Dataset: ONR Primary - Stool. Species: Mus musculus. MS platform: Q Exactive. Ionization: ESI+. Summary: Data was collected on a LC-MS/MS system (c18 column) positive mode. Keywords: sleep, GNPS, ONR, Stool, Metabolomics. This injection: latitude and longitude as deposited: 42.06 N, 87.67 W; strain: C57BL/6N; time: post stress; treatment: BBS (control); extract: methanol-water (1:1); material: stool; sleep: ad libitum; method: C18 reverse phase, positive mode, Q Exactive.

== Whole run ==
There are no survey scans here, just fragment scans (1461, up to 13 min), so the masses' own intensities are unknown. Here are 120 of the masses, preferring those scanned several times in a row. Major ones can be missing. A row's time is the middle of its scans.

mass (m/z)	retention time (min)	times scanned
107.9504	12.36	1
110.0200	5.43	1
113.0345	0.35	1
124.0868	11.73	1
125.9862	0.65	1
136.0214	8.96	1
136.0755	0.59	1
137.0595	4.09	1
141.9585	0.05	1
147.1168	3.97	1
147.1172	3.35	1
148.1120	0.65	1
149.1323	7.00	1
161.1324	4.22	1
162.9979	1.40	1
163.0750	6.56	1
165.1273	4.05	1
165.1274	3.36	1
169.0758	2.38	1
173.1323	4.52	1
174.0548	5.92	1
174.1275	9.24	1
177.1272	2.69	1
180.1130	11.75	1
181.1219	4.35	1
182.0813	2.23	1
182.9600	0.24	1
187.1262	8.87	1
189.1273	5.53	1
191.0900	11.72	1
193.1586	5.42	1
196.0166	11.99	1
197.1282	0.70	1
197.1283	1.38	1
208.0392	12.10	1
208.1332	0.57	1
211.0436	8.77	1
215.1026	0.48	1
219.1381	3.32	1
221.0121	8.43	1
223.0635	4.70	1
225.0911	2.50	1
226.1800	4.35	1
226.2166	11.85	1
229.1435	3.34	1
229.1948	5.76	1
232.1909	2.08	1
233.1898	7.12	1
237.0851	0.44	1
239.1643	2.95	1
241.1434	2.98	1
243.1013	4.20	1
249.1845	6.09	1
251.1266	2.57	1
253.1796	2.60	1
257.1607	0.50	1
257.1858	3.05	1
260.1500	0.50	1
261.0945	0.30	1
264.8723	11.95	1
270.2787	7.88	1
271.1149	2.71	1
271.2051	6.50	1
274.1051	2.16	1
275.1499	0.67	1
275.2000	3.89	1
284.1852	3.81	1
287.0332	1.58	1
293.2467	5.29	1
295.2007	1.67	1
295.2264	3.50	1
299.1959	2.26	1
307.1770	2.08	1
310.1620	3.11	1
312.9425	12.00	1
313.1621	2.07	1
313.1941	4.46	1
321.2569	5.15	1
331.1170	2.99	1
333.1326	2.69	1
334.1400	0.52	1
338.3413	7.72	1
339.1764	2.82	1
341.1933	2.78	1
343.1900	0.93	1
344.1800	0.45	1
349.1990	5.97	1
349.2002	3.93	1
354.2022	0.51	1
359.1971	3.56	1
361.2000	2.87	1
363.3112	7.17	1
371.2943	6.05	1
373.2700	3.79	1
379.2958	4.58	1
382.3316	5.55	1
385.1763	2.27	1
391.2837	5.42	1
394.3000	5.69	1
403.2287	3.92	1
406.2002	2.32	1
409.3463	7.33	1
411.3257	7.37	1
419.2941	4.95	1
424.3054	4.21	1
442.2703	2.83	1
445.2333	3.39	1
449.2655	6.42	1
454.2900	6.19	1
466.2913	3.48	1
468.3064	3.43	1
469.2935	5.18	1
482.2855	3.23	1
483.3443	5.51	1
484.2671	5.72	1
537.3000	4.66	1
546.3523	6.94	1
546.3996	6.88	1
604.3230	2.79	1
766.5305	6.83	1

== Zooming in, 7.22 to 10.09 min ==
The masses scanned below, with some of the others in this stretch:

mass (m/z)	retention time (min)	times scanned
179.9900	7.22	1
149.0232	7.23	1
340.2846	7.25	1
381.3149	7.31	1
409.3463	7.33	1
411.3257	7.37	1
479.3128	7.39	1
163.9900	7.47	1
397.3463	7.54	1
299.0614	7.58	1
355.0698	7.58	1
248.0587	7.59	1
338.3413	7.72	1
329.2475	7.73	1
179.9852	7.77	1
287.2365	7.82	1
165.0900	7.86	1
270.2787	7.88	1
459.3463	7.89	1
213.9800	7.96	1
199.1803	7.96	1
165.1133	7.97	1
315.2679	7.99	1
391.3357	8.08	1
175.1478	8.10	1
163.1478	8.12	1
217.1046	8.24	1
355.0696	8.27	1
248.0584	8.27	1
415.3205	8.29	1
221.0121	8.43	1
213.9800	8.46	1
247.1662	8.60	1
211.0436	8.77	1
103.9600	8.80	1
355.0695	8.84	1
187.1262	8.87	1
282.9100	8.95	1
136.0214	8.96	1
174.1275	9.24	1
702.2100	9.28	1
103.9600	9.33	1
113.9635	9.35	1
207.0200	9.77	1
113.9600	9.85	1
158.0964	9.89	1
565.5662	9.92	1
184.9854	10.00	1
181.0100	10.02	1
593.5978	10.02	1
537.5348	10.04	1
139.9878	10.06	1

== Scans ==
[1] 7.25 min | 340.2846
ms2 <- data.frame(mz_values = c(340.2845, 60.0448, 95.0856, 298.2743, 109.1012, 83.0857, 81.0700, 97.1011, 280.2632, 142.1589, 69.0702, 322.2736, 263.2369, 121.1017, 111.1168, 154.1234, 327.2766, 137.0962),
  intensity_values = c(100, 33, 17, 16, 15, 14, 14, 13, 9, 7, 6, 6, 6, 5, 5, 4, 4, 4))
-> Ion formula C20H38NO3+; adduct and structure open.
Assigned peaks: m/z 340.2845 C20H38NO3+ (precursor); m/z 322.2736 C20H36NO2+; m/z 298.2743 C18H36NO2+; m/z 280.2632 C18H34NO+; m/z 263.2369 C18H31O+; m/z 154.1234 C9H16NO+; m/z 142.1589 C9H20N+; m/z 137.0962 C9H13O+; m/z 121.1017 C9H13+; m/z 111.1168 C8H15+; m/z 109.1012 C8H13+; m/z 97.1011 C7H13+; m/z 95.0856 C7H11+; m/z 83.0857 C6H11+; m/z 81.0700 C6H9+; m/z 69.0702 C5H9+; m/z 60.0448 C2H6NO+

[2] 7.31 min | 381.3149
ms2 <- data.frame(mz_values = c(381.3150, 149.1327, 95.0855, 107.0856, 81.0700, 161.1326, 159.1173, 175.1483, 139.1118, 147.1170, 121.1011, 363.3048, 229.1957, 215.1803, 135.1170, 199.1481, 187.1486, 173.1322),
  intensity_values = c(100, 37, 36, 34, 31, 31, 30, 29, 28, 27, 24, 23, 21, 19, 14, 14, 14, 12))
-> Ion formula C27H41O+; adduct and structure open.
Assigned peaks: m/z 381.3150 C27H41O+ (precursor); m/z 363.3048 C27H39+; m/z 229.1957 C17H25+; m/z 215.1803 C16H23+; m/z 199.1481 C15H19+; m/z 187.1486 C14H19+; m/z 175.1483 C13H19+; m/z 173.1322 C13H17+; m/z 161.1326 C12H17+; m/z 159.1173 C12H15+; m/z 149.1327 C11H17+; m/z 147.1170 C11H15+; m/z 139.1118 C9H15O+; m/z 135.1170 C10H15+; m/z 121.1011 C9H13+; m/z 107.0856 C8H11+; m/z 95.0855 C7H11+; m/z 81.0700 C6H9+

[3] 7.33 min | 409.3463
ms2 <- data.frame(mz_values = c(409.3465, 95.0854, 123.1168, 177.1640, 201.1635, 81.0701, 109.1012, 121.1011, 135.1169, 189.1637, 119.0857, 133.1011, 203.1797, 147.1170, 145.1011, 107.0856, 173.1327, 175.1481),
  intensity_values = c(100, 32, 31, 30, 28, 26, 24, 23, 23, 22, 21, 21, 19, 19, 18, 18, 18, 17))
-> Ion formula C29H45O+; adduct and structure open.
Assigned peaks: m/z 409.3465 C29H45O+ (precursor); m/z 203.1797 C15H23+; m/z 201.1635 C15H21+; m/z 189.1637 C14H21+; m/z 177.1640 C13H21+; m/z 175.1481 C13H19+; m/z 173.1327 C13H17+; m/z 147.1170 C11H15+; m/z 145.1011 C11H13+; m/z 135.1169 C10H15+; m/z 133.1011 C10H13+; m/z 123.1168 C9H15+; m/z 121.1011 C9H13+; m/z 119.0857 C9H11+; m/z 109.1012 C8H13+; m/z 107.0856 C8H11+; m/z 95.0854 C7H11+; m/z 81.0701 C6H9+

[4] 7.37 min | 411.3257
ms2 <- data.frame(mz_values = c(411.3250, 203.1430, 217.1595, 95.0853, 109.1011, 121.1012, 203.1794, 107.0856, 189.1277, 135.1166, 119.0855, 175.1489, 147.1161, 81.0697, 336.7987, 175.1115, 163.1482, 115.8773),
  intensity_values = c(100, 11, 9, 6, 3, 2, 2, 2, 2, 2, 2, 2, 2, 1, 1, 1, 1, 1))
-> Ion formula C28H43O2+; adduct and structure open.
Assigned peaks: m/z 411.3250 C28H43O2+ (precursor); m/z 217.1595 C15H21O+; m/z 203.1794 C15H23+; m/z 203.1430 C14H19O+; m/z 189.1277 C13H17O+; m/z 175.1489 C13H19+; m/z 175.1115 C12H15O+; m/z 163.1482 C12H19+; m/z 147.1161 C11H15+; m/z 135.1166 C10H15+; m/z 121.1012 C9H13+; m/z 119.0855 C9H11+; m/z 109.1011 C8H13+; m/z 107.0856 C8H11+; m/z 95.0853 C7H11+; m/z 81.0697 C6H9+

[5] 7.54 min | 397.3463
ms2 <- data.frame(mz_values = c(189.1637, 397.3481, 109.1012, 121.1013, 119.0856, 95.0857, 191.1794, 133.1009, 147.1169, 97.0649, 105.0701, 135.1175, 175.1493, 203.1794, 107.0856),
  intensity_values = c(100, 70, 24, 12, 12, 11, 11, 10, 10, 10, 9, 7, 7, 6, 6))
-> Ion formula C28H45O+; adduct and structure open.
Assigned peaks: m/z 397.3481 C28H45O+ (precursor); m/z 203.1794 C15H23+; m/z 191.1794 C14H23+; m/z 189.1637 C14H21+; m/z 147.1169 C11H15+; m/z 135.1175 C10H15+; m/z 133.1009 C10H13+; m/z 121.1013 C9H13+; m/z 119.0856 C9H11+; m/z 109.1012 C8H13+; m/z 107.0856 C8H11+; m/z 105.0701 C8H9+; m/z 97.0649 C6H9O+; m/z 95.0857 C7H11+

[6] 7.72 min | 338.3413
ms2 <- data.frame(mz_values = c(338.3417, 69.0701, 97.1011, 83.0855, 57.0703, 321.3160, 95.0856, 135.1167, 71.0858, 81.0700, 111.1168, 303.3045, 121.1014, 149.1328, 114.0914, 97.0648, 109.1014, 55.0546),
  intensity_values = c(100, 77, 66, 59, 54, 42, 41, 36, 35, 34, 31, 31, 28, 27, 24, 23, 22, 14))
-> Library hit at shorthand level: FA 22:1 amide | C22H43NO | [M+H]+. Double-bond position and branching are not determined. (fatty acid amide).
Assigned peaks: m/z 338.3417 C22H44NO+ (precursor); m/z 321.3160 C22H41O+; m/z 303.3045 C22H39+; m/z 149.1328 C11H17+; m/z 135.1167 C10H15+; m/z 121.1014 C9H13+; m/z 114.0914 C6H12NO+; m/z 111.1168 C8H15+; m/z 109.1014 C8H13+; m/z 97.1011 C7H13+; m/z 97.0648 C6H9O+; m/z 95.0856 C7H11+; m/z 83.0855 C6H11+; m/z 81.0700 C6H9+; m/z 71.0858 C5H11+; m/z 69.0701 C5H9+; m/z 57.0703 C4H9+; m/z 55.0546 C4H7+

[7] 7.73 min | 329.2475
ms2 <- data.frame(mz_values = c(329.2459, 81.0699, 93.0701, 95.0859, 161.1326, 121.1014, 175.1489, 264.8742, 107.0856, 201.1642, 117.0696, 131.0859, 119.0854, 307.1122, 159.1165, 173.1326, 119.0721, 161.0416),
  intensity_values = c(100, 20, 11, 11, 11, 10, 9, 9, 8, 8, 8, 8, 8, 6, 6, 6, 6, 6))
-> Ion formula C22H33O2+; adduct and structure open.
Assigned peaks: m/z 329.2459 C22H33O2+ (precursor); m/z 201.1642 C15H21+; m/z 175.1489 C13H19+; m/z 173.1326 C13H17+; m/z 161.1326 C12H17+; m/z 159.1165 C12H15+; m/z 131.0859 C10H11+; m/z 121.1014 C9H13+; m/z 119.0854 C9H11+; m/z 117.0696 C9H9+; m/z 107.0856 C8H11+; m/z 95.0859 C7H11+; m/z 93.0701 C7H9+; m/z 81.0699 C6H9+

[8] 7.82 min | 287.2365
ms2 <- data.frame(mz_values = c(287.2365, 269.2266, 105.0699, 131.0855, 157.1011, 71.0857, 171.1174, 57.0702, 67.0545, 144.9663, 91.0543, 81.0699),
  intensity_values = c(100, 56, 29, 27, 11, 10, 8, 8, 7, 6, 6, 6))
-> Ion formula C20H31O+; adduct and structure open. Likely class: Fatty Acyls.
Assigned peaks: m/z 287.2365 C20H31O+ (precursor); m/z 269.2266 C20H29+; m/z 171.1174 C13H15+; m/z 157.1011 C12H13+; m/z 131.0855 C10H11+; m/z 105.0699 C8H9+; m/z 91.0543 C7H7+; m/z 81.0699 C6H9+; m/z 71.0857 C5H11+; m/z 67.0545 C5H7+; m/z 57.0702 C4H9+

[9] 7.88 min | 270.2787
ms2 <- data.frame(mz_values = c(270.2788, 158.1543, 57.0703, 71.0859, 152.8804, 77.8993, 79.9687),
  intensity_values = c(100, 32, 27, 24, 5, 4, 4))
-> Ion C17H36NO+, likely [M+H]+ of C17H35NO; structure open.
Assigned peaks: m/z 270.2788 C17H36NO+ (precursor); m/z 158.1543 C9H20NO+; m/z 71.0859 C5H11+; m/z 57.0703 C4H9+
Possible structures for C17H35NO [M+H]+ (probability): N,N-bis(2-ethylhexyl)formamide, CCCCC(CC)CN(C=O)CC(CC)CCCC 28%; N,N-dioctylformamide, CCCCCCCCN(C=O)CCCCCCCC 6%; N-octylnonanamide, CCCCCCCCNC(=O)CCCCCCCC 4%; not listed 62%

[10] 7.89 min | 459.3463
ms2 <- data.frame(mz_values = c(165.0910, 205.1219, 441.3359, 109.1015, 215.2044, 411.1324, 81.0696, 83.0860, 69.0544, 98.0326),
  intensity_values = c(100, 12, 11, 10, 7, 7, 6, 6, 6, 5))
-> Ion formula C29H47O4+; adduct and structure open. Likely class: Prenol lipids.
Assigned peaks: m/z 441.3359 C29H45O3+; m/z 205.1219 C13H17O2+; m/z 165.0910 C10H13O2+; m/z 109.1015 C8H13+; m/z 83.0860 C6H11+; m/z 81.0696 C6H9+

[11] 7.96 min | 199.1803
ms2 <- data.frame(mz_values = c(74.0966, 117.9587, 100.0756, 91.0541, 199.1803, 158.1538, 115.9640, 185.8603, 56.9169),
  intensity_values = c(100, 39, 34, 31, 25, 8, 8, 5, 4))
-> Ion C11H23N2O+, likely [M+H]+ of C11H22N2O; structure open.
Assigned peaks: m/z 199.1803 C11H23N2O+ (precursor); m/z 158.1538 C9H20NO+; m/z 100.0756 C5H10NO+; m/z 91.0541 C7H7+; m/z 74.0966 C4H12N+
Possible structures for C11H22N2O [M+H]+ (probability): 3-cyclohexyl-1,1-diethylurea, CCN(CC)C(=O)NC1CCCCC1 38%; not listed 62%

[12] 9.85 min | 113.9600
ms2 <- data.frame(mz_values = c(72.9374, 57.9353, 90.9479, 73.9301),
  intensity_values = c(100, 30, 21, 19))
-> Reads as inorganic or metal-containing ion.

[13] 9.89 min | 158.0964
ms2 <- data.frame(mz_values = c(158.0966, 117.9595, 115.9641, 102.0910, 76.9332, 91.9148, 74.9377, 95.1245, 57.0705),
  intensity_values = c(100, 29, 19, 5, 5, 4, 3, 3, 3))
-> Reads as inorganic or metal-containing ion.

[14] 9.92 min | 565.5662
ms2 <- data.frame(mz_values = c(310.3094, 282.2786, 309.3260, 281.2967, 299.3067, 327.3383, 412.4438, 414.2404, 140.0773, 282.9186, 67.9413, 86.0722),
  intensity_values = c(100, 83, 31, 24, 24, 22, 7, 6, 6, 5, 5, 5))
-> Likely N-[2-(hexadecanoylamino)ethyl]octadecanamide, CCCCCCCCCCCCCCCCCC(=O)NCCNC(=O)CCCCCCCCCCCCCCC or a close isomer (C36H72N2O2, [M+H]+). Likely class: Fatty Acyls.
Assigned peaks: m/z 327.3383 C20H43N2O+; m/z 310.3094 C20H40NO+; m/z 309.3260 C20H41N2+; m/z 299.3067 C18H39N2O+; m/z 282.2786 C18H36NO+

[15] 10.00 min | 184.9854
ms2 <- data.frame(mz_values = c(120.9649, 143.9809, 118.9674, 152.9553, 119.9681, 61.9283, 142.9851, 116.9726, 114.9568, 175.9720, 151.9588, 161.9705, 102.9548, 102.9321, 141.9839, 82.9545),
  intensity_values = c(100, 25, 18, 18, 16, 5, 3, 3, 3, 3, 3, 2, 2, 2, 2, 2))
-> Reads as inorganic or metal-containing ion.

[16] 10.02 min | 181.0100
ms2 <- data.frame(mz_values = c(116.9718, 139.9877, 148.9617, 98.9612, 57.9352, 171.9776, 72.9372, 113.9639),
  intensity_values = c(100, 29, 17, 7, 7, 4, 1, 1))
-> Reads as inorganic or metal-containing ion.

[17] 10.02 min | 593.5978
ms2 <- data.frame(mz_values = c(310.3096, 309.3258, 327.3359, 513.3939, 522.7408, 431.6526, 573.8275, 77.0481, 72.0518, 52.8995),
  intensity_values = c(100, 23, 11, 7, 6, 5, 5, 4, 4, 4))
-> Likely CCCCCCCCCCCCCCCCCC(=O)NCCNC(=O)CCCCCCCCCCCCCCCCC or a close isomer (C38H76N2O2, [M+H]+). Likely class: Fatty Acyls.
Assigned peaks: m/z 327.3359 C20H43N2O+; m/z 310.3096 C20H40NO+; m/z 309.3258 C20H41N2+

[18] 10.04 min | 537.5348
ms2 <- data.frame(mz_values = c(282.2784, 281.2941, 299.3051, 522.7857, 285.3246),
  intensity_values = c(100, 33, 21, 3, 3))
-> Likely N-[2-(hexadecanoylamino)ethyl]hexadecanamide, CCCCCCCCCCCCCCCC(=O)NCCNC(=O)CCCCCCCCCCCCCCC or a close isomer (C34H68N2O2, [M+H]+). Likely class: Fatty Acyls.
Assigned peaks: m/z 299.3051 C18H39N2O+; m/z 282.2784 C18H36NO+; m/z 281.2941 C18H37N2+

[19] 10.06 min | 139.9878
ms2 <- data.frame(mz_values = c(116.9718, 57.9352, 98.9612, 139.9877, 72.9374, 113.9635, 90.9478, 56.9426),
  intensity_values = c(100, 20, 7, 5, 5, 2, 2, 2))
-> Reads as inorganic or metal-containing ion.

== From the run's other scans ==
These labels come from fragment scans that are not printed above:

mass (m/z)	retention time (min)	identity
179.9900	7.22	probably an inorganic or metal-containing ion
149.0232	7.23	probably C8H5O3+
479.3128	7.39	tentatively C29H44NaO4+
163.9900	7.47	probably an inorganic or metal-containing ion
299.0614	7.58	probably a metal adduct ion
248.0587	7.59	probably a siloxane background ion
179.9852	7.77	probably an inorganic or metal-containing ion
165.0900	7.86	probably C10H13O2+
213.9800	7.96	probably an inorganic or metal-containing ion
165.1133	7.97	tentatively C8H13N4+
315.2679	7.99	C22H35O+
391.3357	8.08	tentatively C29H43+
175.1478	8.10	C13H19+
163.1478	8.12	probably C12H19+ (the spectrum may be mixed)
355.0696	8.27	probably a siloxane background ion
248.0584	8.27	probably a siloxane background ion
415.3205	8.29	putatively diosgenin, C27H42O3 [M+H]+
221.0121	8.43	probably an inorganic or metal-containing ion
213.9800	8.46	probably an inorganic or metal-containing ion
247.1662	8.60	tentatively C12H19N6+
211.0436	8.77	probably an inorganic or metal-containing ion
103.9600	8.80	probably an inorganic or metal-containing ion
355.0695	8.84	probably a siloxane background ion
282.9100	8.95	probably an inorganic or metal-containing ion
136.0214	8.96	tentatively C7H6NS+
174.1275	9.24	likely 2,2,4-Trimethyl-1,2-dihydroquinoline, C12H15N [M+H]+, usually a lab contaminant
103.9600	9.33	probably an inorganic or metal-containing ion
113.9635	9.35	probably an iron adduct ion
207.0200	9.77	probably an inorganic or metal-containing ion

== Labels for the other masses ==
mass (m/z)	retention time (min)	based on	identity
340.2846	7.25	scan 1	C20H38NO3+
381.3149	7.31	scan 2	C27H41O+
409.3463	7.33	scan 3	C29H45O+
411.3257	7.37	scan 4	C28H43O2+
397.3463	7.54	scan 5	C28H45O+
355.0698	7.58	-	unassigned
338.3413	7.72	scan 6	putatively FA 22:1 amide, C22H43NO [M+H]+, usually a lab contaminant
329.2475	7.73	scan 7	C22H33O2+
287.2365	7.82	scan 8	C20H31O+
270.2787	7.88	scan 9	probably C17H35NO [M+H]+
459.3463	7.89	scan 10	C29H47O4+
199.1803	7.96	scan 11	probably C11H22N2O [M+H]+
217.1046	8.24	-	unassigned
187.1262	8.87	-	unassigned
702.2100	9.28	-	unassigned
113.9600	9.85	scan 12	probably an inorganic or metal-containing ion
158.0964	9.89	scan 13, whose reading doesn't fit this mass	unassigned
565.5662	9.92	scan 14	likely N-[2-(hexadecanoylamino)ethyl]octadecanamide or an isomer, C36H72N2O2 [M+H]+, usually a lab contaminant
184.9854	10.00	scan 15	probably an inorganic or metal-containing ion
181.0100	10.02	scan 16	probably an inorganic or metal-containing ion
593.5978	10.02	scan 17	likely CCCCCCCCCCCCCCCCCC(=O)NCCNC(=O)CCCCCCCCCCCCCCCCC or an isomer, C38H76N2O2 [M+H]+, usually a lab contaminant
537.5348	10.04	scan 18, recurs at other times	likely N-[2-(hexadecanoylamino)ethyl]hexadecanamide or an isomer, C34H68N2O2 [M+H]+, usually a lab contaminant (perhaps background, or a peak's tail)
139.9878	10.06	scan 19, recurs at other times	probably an inorganic or metal-containing ion (perhaps background, or a peak's tail)